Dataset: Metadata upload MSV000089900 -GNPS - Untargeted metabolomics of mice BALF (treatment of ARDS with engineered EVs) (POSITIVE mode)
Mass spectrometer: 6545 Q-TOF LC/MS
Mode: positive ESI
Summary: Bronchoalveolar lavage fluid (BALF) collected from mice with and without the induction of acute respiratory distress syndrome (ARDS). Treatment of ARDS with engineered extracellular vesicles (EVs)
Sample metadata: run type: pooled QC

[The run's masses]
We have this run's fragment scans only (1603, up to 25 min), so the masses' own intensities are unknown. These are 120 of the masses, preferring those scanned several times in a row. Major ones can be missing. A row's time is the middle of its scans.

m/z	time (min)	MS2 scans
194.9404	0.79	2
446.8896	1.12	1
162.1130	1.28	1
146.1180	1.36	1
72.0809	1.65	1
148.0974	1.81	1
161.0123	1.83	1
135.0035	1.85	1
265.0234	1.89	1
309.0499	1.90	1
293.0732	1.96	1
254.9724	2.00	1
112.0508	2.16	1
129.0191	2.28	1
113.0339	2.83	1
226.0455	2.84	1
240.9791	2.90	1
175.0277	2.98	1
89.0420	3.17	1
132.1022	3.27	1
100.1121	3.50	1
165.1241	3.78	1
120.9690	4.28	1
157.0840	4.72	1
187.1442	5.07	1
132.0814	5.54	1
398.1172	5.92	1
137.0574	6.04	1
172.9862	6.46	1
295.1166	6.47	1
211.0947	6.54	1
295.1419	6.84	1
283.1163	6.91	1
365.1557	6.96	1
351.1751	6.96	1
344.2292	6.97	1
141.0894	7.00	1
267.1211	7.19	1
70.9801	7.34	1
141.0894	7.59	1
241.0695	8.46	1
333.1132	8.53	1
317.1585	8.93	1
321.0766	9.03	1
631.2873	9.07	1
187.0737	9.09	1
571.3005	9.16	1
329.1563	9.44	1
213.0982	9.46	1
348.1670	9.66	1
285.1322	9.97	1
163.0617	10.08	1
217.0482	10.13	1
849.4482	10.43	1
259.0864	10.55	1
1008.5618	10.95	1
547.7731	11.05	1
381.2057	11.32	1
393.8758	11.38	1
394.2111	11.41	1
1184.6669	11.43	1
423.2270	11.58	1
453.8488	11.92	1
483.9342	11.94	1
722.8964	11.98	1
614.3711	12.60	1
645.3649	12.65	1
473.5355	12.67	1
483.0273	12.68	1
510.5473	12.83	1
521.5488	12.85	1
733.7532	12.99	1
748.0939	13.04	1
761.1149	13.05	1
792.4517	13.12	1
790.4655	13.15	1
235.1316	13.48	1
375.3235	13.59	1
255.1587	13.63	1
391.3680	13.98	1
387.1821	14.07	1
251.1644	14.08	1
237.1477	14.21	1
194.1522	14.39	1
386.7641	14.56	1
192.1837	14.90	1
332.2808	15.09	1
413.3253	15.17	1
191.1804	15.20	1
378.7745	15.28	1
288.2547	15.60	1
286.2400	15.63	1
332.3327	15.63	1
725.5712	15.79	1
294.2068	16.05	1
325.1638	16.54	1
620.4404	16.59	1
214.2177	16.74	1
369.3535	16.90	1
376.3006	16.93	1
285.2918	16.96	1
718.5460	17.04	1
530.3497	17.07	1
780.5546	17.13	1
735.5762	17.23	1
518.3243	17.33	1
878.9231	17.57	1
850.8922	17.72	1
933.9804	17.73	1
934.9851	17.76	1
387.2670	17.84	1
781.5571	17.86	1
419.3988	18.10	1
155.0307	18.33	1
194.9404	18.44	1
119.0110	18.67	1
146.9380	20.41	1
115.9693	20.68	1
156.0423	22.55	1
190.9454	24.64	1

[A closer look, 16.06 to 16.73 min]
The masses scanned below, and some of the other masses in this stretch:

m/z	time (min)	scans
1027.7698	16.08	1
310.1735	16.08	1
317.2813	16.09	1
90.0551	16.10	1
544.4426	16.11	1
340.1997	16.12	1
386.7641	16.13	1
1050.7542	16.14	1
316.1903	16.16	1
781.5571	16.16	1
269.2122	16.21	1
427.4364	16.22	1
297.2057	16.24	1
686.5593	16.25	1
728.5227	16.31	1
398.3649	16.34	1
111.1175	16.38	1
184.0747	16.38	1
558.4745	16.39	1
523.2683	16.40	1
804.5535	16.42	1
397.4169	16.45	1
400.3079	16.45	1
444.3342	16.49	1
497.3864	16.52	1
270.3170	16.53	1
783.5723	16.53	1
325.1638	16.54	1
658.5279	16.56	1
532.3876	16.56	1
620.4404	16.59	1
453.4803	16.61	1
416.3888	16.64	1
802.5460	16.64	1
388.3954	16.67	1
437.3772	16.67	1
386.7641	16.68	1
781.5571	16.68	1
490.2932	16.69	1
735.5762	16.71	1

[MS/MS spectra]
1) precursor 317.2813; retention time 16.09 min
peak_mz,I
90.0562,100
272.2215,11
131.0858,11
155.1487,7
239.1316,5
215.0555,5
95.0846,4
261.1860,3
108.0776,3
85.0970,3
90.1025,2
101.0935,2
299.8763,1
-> Neutral losses: C2H7N to 272.2215. Candidate ion formulas, none certain: C17H37N2O3+, score 0.41. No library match.

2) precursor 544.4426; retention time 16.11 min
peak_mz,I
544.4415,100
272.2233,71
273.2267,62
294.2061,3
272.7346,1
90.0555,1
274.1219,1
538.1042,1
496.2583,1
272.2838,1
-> Candidate ion formulas, none certain: C31H62NO4S+, score 0.38. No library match.

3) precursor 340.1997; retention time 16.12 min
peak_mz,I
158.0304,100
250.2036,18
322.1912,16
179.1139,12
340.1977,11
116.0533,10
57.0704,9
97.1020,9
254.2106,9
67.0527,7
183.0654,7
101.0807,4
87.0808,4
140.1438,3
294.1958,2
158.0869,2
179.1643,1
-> Formula: undetermined. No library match.

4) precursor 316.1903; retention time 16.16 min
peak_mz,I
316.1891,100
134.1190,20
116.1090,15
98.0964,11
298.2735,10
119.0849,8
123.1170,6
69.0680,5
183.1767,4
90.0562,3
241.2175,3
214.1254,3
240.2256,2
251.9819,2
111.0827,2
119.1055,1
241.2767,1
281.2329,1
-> Ion formula probably C17H27NNaO3+. Another ion of the same compound would help confirm this.

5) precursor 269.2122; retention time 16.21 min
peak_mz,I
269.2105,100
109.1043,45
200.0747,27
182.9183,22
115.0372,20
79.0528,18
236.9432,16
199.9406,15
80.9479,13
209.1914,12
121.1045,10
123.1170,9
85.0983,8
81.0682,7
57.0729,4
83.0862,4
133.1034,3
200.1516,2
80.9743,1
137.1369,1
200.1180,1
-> Composition C16H29O3+; not identified further. A better scan would help confirm this. Some main peaks are unassigned, so the spectrum may be mixed.

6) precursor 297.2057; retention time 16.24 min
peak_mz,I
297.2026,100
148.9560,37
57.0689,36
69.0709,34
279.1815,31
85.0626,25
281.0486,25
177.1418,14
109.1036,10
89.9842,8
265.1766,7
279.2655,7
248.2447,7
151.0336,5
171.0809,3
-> Composition C15H30NaO4+; not identified further. Another ion of the same compound would help confirm this.

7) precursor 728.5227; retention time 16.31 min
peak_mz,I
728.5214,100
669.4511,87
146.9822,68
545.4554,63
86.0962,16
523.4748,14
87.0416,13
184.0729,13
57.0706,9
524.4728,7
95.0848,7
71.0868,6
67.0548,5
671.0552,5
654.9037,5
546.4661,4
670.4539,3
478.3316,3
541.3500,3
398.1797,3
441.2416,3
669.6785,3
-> Likely formula C38H76NO8P ([M+Na]+, ion C38H76NNaO8P+). (p = 0.72). Class: Glycerophospholipids.
Peaks:
57.0706: C4H9+
67.0548: C5H7+
86.0962: C5H12N+
95.0848: C7H11+
146.9822: C2H5NaO4P+
523.4748: C33H63O4+
669.4511: C35H67NaO8P+ (C3H9N lost)
728.5214: C38H76NNaO8P+ (precursor)

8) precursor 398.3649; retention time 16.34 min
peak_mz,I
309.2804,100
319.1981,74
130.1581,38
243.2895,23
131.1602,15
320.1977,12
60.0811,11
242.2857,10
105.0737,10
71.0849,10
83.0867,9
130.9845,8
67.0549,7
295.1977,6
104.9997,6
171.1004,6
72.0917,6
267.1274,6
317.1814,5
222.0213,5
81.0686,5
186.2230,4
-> Composition C24H48NO3+; not identified further.

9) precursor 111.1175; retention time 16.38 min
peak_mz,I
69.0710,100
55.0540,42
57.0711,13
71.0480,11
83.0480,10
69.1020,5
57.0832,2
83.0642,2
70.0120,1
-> Composition C8H15+; not identified further. (p = 1.00).
Peaks:
55.0540: C4H7+ (C4H8 lost)
69.0710: C5H9+ (C3H6 lost)

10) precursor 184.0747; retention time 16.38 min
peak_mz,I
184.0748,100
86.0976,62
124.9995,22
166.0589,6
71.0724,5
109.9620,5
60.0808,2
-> Composition C5H15NO4P+; not identified further. (p = 1.00).
Peaks:
86.0976: C5H12N+ (H3PO4 lost)
124.9995: C2H6O4P+ (C3H9N lost)
184.0748: C5H15NO4P+ (precursor)

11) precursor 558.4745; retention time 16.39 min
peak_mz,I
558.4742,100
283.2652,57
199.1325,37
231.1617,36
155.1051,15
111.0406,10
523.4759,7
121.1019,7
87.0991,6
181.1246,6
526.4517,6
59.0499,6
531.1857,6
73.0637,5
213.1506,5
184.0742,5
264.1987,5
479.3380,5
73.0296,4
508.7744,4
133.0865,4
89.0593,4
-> Candidate ion formulas, none certain: C32H64NO6+, score 0.58. Under C32H64NO6+: fragment formulas: 283.2652 C18H35O2+, 199.1325 C11H19O3+, 121.1019 C9H13+, 73.0296 C3H5O2+, 59.0499 C3H7O+. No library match.

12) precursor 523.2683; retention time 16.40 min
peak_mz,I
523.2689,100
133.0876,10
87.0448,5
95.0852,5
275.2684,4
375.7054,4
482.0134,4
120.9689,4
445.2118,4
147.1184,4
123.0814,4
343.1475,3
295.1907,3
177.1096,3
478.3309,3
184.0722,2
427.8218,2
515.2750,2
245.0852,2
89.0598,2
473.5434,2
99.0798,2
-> Formula: undetermined. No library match.

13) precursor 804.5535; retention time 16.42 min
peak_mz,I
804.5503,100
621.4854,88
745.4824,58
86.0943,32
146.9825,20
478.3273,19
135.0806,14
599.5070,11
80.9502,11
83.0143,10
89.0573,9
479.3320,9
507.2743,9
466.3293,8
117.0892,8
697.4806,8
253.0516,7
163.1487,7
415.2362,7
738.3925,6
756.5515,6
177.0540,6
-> Likely formula C44H80NO8P ([M+Na]+, ion C44H80NNaO8P+). (p = 0.83). Class: Glycerophospholipids.
Peaks:
135.0806: C9H11O+
146.9825: C2H5NaO4P+
163.1487: C12H19+
177.0540: C10H9O3+
253.0516: C15H9O4+
478.3273: C22H50NNaO6P+
507.2743: C25H43NNaO6P+•
599.5070: C39H67O4+
745.4824: C41H71NaO8P+ (C3H9N lost)
804.5503: C44H80NNaO8P+ (precursor)

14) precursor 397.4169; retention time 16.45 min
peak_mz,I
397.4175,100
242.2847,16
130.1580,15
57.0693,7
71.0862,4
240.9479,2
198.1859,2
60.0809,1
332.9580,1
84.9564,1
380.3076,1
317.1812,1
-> Likely formula C25H52N2O ([M+H]+, ion C25H53N2O+). (p = 0.96). Class: Organic carbonic acids and derivatives.
Peaks:
57.0693: C4H9+
60.0809: C3H10N+
71.0862: C5H11+
198.1859: C12H24NO+ (C13H29N lost)
242.2847: C16H36N+ (C9H17NO lost)
397.4175: C25H53N2O+ (precursor)
Possible structures for C25H52N2O [M+H]+ (probability):
CCCCCCCCCCCCCCCCNC(=O)NCCCCCCCC (in silico): 21%
1,1,3-tris(2-ethylhexyl)urea, CCCCC(CC)CNC(=O)N(CC(CC)CCCC)CC(CC)CCCC: 4%
other: 75%

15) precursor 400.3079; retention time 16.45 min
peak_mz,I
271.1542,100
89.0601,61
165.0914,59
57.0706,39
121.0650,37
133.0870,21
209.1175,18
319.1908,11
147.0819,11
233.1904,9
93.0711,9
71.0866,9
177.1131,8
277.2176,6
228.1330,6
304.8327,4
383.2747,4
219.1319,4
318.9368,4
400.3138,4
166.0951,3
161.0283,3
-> [M+NH4]+ of C22H38O5, probably Triton X-45(n=4), CC(C)(C)CC(C)(C)c1ccc(OCCOCCOCCOCCO)cc1. (p = 0.79). Class: Benzene and substituted derivatives.
Peaks:
57.0706: C4H9+
71.0866: C5H11+
93.0711: C7H9+
121.0650: C8H9O+
165.0914: C10H13O2+
209.1175: C12H17O3+
271.1542: C14H23O5+ (C8H19N lost)
Possible structures for C22H38O5 [M+NH4]+ (probability):
Triton X-45(n=4), CC(C)(C)CC(C)(C)c1ccc(OCCOCCOCCOCCO)cc1: 79%
other: 21%

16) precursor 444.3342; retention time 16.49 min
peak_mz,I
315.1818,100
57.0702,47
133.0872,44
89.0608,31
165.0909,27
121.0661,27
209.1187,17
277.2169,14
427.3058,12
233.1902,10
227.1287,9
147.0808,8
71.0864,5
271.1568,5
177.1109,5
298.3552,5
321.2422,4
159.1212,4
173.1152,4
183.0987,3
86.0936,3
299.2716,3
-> [M+NH4]+ of C24H42O6, probably CC(C)(C)CC(C)(C)c1ccc(OCCOCCOCCOCCOCCO)cc1. (p = 0.76). Class: Benzene and substituted derivatives.
Peaks:
57.0702: C4H9+
71.0864: C5H11+
121.0661: C8H9O+
147.0808: C10H11O+
165.0909: C10H13O2+
209.1187: C12H17O3+
227.1287: C12H19O4+
233.1902: C16H25O+
315.1818: C16H27O6+ (C8H19N lost)
427.3058: C24H43O6+ (NH3 lost)
Possible structures for C24H42O6 [M+NH4]+ (probability):
CC(C)(C)CC(C)(C)c1ccc(OCCOCCOCCOCCOCCO)cc1: 76%
other: 24%

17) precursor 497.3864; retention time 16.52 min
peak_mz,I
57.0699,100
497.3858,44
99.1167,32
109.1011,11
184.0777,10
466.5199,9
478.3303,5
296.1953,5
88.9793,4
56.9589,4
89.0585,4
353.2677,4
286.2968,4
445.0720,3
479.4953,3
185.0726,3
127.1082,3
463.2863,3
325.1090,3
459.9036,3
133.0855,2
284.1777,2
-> Formula: undetermined. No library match.

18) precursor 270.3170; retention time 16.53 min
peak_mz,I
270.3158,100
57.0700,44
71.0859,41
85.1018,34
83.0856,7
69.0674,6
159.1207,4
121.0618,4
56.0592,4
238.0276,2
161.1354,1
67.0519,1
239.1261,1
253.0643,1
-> Composition C18H40N+; not identified further. (p = 1.00). Class: Organonitrogen compounds.
Peaks:
57.0700: C4H9+
71.0859: C5H11+ (C13H29N lost)
83.0856: C6H11+
85.1018: C6H13+ (C12H27N lost)
270.3158: C18H40N+ (precursor)

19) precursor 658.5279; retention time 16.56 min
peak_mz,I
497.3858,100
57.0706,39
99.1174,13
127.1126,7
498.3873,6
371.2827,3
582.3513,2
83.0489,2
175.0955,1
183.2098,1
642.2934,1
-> Likely formula C37H68O8 ([M+NH4]+, ion C37H72NO8+). (p = 0.90). Class: Carboxylic acids and derivatives.
Peaks:
57.0706: C4H9+
99.1174: C7H15+
127.1126: C8H15O+
497.3858: C29H53O6+ (C8H19NO2 lost)
Possible structures for C37H68O8 [M+NH4]+ (probability):
CCCCC(CC)C(=O)OCC(COC(=O)C(CC)CCCC)(COC(=O)C(CC)CCCC)COC(=O)C(CC)CCCC: 43%
CCCC(CCC)C(=O)OCC(COC(=O)C(CCC)CCC)(COC(=O)C(CCC)CCC)COC(=O)C(CCC)CCC: 13%
CC(C)C(C(=O)OCC(COC(=O)C(C(C)C)C(C)C)(COC(=O)C(C(C)C)C(C)C)COC(=O)C(C(C)C)C(C)C)C(C)C: 5%
[3-octanoyloxy-2,2-bis(octanoyloxymethyl)propyl] octanoate, CCCCCCCC(=O)OCC(COC(=O)CCCCCCC)(COC(=O)CCCCCCC)COC(=O)CCCCCCC: 4%
other: 35%

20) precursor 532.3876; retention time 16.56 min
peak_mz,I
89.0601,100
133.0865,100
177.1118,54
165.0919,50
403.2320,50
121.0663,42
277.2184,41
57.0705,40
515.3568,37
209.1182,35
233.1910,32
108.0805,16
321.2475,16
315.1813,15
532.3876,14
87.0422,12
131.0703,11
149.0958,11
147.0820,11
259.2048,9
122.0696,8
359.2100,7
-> [M+NH4]+ of C28H50O8, probably CC(C)(C)CC(C)(C)c1ccc(OCCOCCOCCOCCOCCOCCOCCO)cc1. (p = 0.78). Class: Benzene and substituted derivatives.
Peaks:
57.0705: C4H9+
131.0703: C6H11O3+
149.0958: C10H13O+
165.0919: C10H13O2+
209.1182: C12H17O3+
233.1910: C16H25O+
259.2048: C18H27O+
277.2184: C18H29O2+
315.1813: C16H27O6+
403.2320: C20H35O8+ (C8H19N lost)
515.3568: C28H51O8+ (NH3 lost)
532.3876: C28H54NO8+ (precursor)
Possible structures for C28H50O8 [M+NH4]+ (probability):
CC(C)(C)CC(C)(C)c1ccc(OCCOCCOCCOCCOCCOCCOCCO)cc1: 78%
other: 22%

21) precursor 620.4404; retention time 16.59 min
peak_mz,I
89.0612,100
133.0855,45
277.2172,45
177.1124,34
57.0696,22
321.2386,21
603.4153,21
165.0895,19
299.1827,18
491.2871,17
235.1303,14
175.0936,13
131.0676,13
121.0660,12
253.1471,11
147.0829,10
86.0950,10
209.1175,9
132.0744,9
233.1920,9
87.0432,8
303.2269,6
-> Composition C32H62NO10+; not identified further. (p = 0.96). Class: Phenol ethers.
Peaks:
57.0696: C4H9+
121.0660: C8H9O+
133.0855: C6H13O3+
177.1124: C8H17O4+
209.1175: C12H17O3+
233.1920: C16H25O+
253.1471: C17H19NO+•
277.2172: C18H29O2+
491.2871: C24H43O10+ (C8H19N lost)
603.4153: C32H59O10+ (NH3 lost)

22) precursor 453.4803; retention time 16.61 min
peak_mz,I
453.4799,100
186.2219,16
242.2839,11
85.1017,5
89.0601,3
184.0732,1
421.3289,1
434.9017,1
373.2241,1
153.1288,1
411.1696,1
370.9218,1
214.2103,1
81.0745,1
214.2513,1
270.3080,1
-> [M+H]+ of C29H60N2O; a weak lead is 1-dodecyl-3-hexadecylurea, CCCCCCCCCCCCCCCCNC(=O)NCCCCCCCCCCCC or something close to it. (p = 0.65). Class: Organic carbonic acids and derivatives. A better scan would help confirm this.
Peaks:
85.1017: C6H13+
186.2219: C12H28N+
242.2839: C16H36N+
453.4799: C29H61N2O+ (precursor)

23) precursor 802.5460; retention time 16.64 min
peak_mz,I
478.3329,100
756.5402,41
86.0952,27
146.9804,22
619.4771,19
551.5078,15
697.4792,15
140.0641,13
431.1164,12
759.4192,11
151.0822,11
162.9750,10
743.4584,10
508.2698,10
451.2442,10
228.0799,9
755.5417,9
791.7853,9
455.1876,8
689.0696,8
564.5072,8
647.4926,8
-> Neutral losses: CH2O2 to 756.5402. Formula: undetermined. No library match.

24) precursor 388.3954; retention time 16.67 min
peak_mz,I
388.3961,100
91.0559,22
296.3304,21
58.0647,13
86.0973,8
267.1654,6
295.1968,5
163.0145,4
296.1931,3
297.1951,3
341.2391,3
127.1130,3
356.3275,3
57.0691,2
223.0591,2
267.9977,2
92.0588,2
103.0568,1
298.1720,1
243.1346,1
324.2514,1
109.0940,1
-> Composition C27H50N+; not identified further.

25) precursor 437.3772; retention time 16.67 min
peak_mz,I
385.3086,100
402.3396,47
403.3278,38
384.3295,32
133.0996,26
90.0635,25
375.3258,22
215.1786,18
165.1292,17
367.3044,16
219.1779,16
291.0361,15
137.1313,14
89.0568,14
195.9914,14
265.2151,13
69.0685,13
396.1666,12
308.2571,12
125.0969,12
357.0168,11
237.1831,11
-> Neutral losses: H2O + NH3 to 402.3396. Formula: undetermined. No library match.

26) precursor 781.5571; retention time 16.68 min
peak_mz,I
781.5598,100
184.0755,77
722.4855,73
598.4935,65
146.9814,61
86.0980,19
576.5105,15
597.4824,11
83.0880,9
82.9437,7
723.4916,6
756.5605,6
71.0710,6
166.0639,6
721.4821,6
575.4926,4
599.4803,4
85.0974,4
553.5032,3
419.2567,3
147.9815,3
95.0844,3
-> Ion formula probably C42H80NNaO8P+. The selected precursor is its M+1 isotope peak. (p = 0.59)

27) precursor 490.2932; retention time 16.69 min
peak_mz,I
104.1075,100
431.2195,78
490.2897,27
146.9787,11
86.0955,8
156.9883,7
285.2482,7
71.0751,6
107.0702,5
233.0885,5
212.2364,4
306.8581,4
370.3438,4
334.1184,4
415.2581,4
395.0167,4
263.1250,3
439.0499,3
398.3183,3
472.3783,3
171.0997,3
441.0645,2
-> [M+Na]+ of LPC 14:0, C22H46NO7P. (p = 0.95).
Peaks:
104.1075: C5H14NO+
107.0702: C4H11O3+
431.2195: C19H37NaO7P+ (C3H9N lost)
490.2897: C22H46NNaO7P+ (precursor)

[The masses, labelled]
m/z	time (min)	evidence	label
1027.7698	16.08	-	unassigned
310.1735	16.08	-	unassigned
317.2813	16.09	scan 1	unassigned
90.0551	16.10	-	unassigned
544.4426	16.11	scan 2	unassigned
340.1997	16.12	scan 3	unassigned
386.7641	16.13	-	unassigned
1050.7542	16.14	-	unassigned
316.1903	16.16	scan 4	tentatively C17H27NNaO3+
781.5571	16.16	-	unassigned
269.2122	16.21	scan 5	probably C16H29O3+ (the spectrum may be mixed)
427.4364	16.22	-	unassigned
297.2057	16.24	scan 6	probably C15H30NaO4+
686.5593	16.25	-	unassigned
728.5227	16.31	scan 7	probably C38H76NO8P [M+Na]+
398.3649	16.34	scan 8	probably C24H48NO3+
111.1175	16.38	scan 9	C8H15+
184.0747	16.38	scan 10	C5H15NO4P+
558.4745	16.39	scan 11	unassigned
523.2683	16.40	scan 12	unassigned
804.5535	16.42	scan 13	probably C44H80NO8P [M+Na]+
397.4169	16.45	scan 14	probably C25H52N2O [M+H]+
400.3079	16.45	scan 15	likely Triton X-45(n=4), C22H38O5 [M+NH4]+, usually a lab contaminant
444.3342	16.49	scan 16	likely CC(C)(C)CC(C)(C)c1ccc(OCCOCCOCCOCCOCCO)cc1, C24H42O6 [M+NH4]+, usually a lab contaminant
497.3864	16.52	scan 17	unassigned
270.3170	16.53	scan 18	C18H40N+
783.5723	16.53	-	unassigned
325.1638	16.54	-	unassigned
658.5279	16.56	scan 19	probably C37H68O8 [M+NH4]+
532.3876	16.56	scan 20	likely CC(C)(C)CC(C)(C)c1ccc(OCCOCCOCCOCCOCCOCCOCCO)cc1, C28H50O8 [M+NH4]+, usually a lab contaminant
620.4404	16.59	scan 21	C32H62NO10+
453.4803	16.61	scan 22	tentatively 1-dodecyl-3-hexadecylurea or an isomer, C29H60N2O [M+H]+, usually a lab contaminant
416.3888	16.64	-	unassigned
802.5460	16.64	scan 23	unassigned
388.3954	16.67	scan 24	probably C27H50N+
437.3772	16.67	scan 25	unassigned
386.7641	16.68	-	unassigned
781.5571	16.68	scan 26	perhaps an isotope peak of C42H80NNaO8P+
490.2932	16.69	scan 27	LPC 14:0, C22H46NO7P [M+Na]+
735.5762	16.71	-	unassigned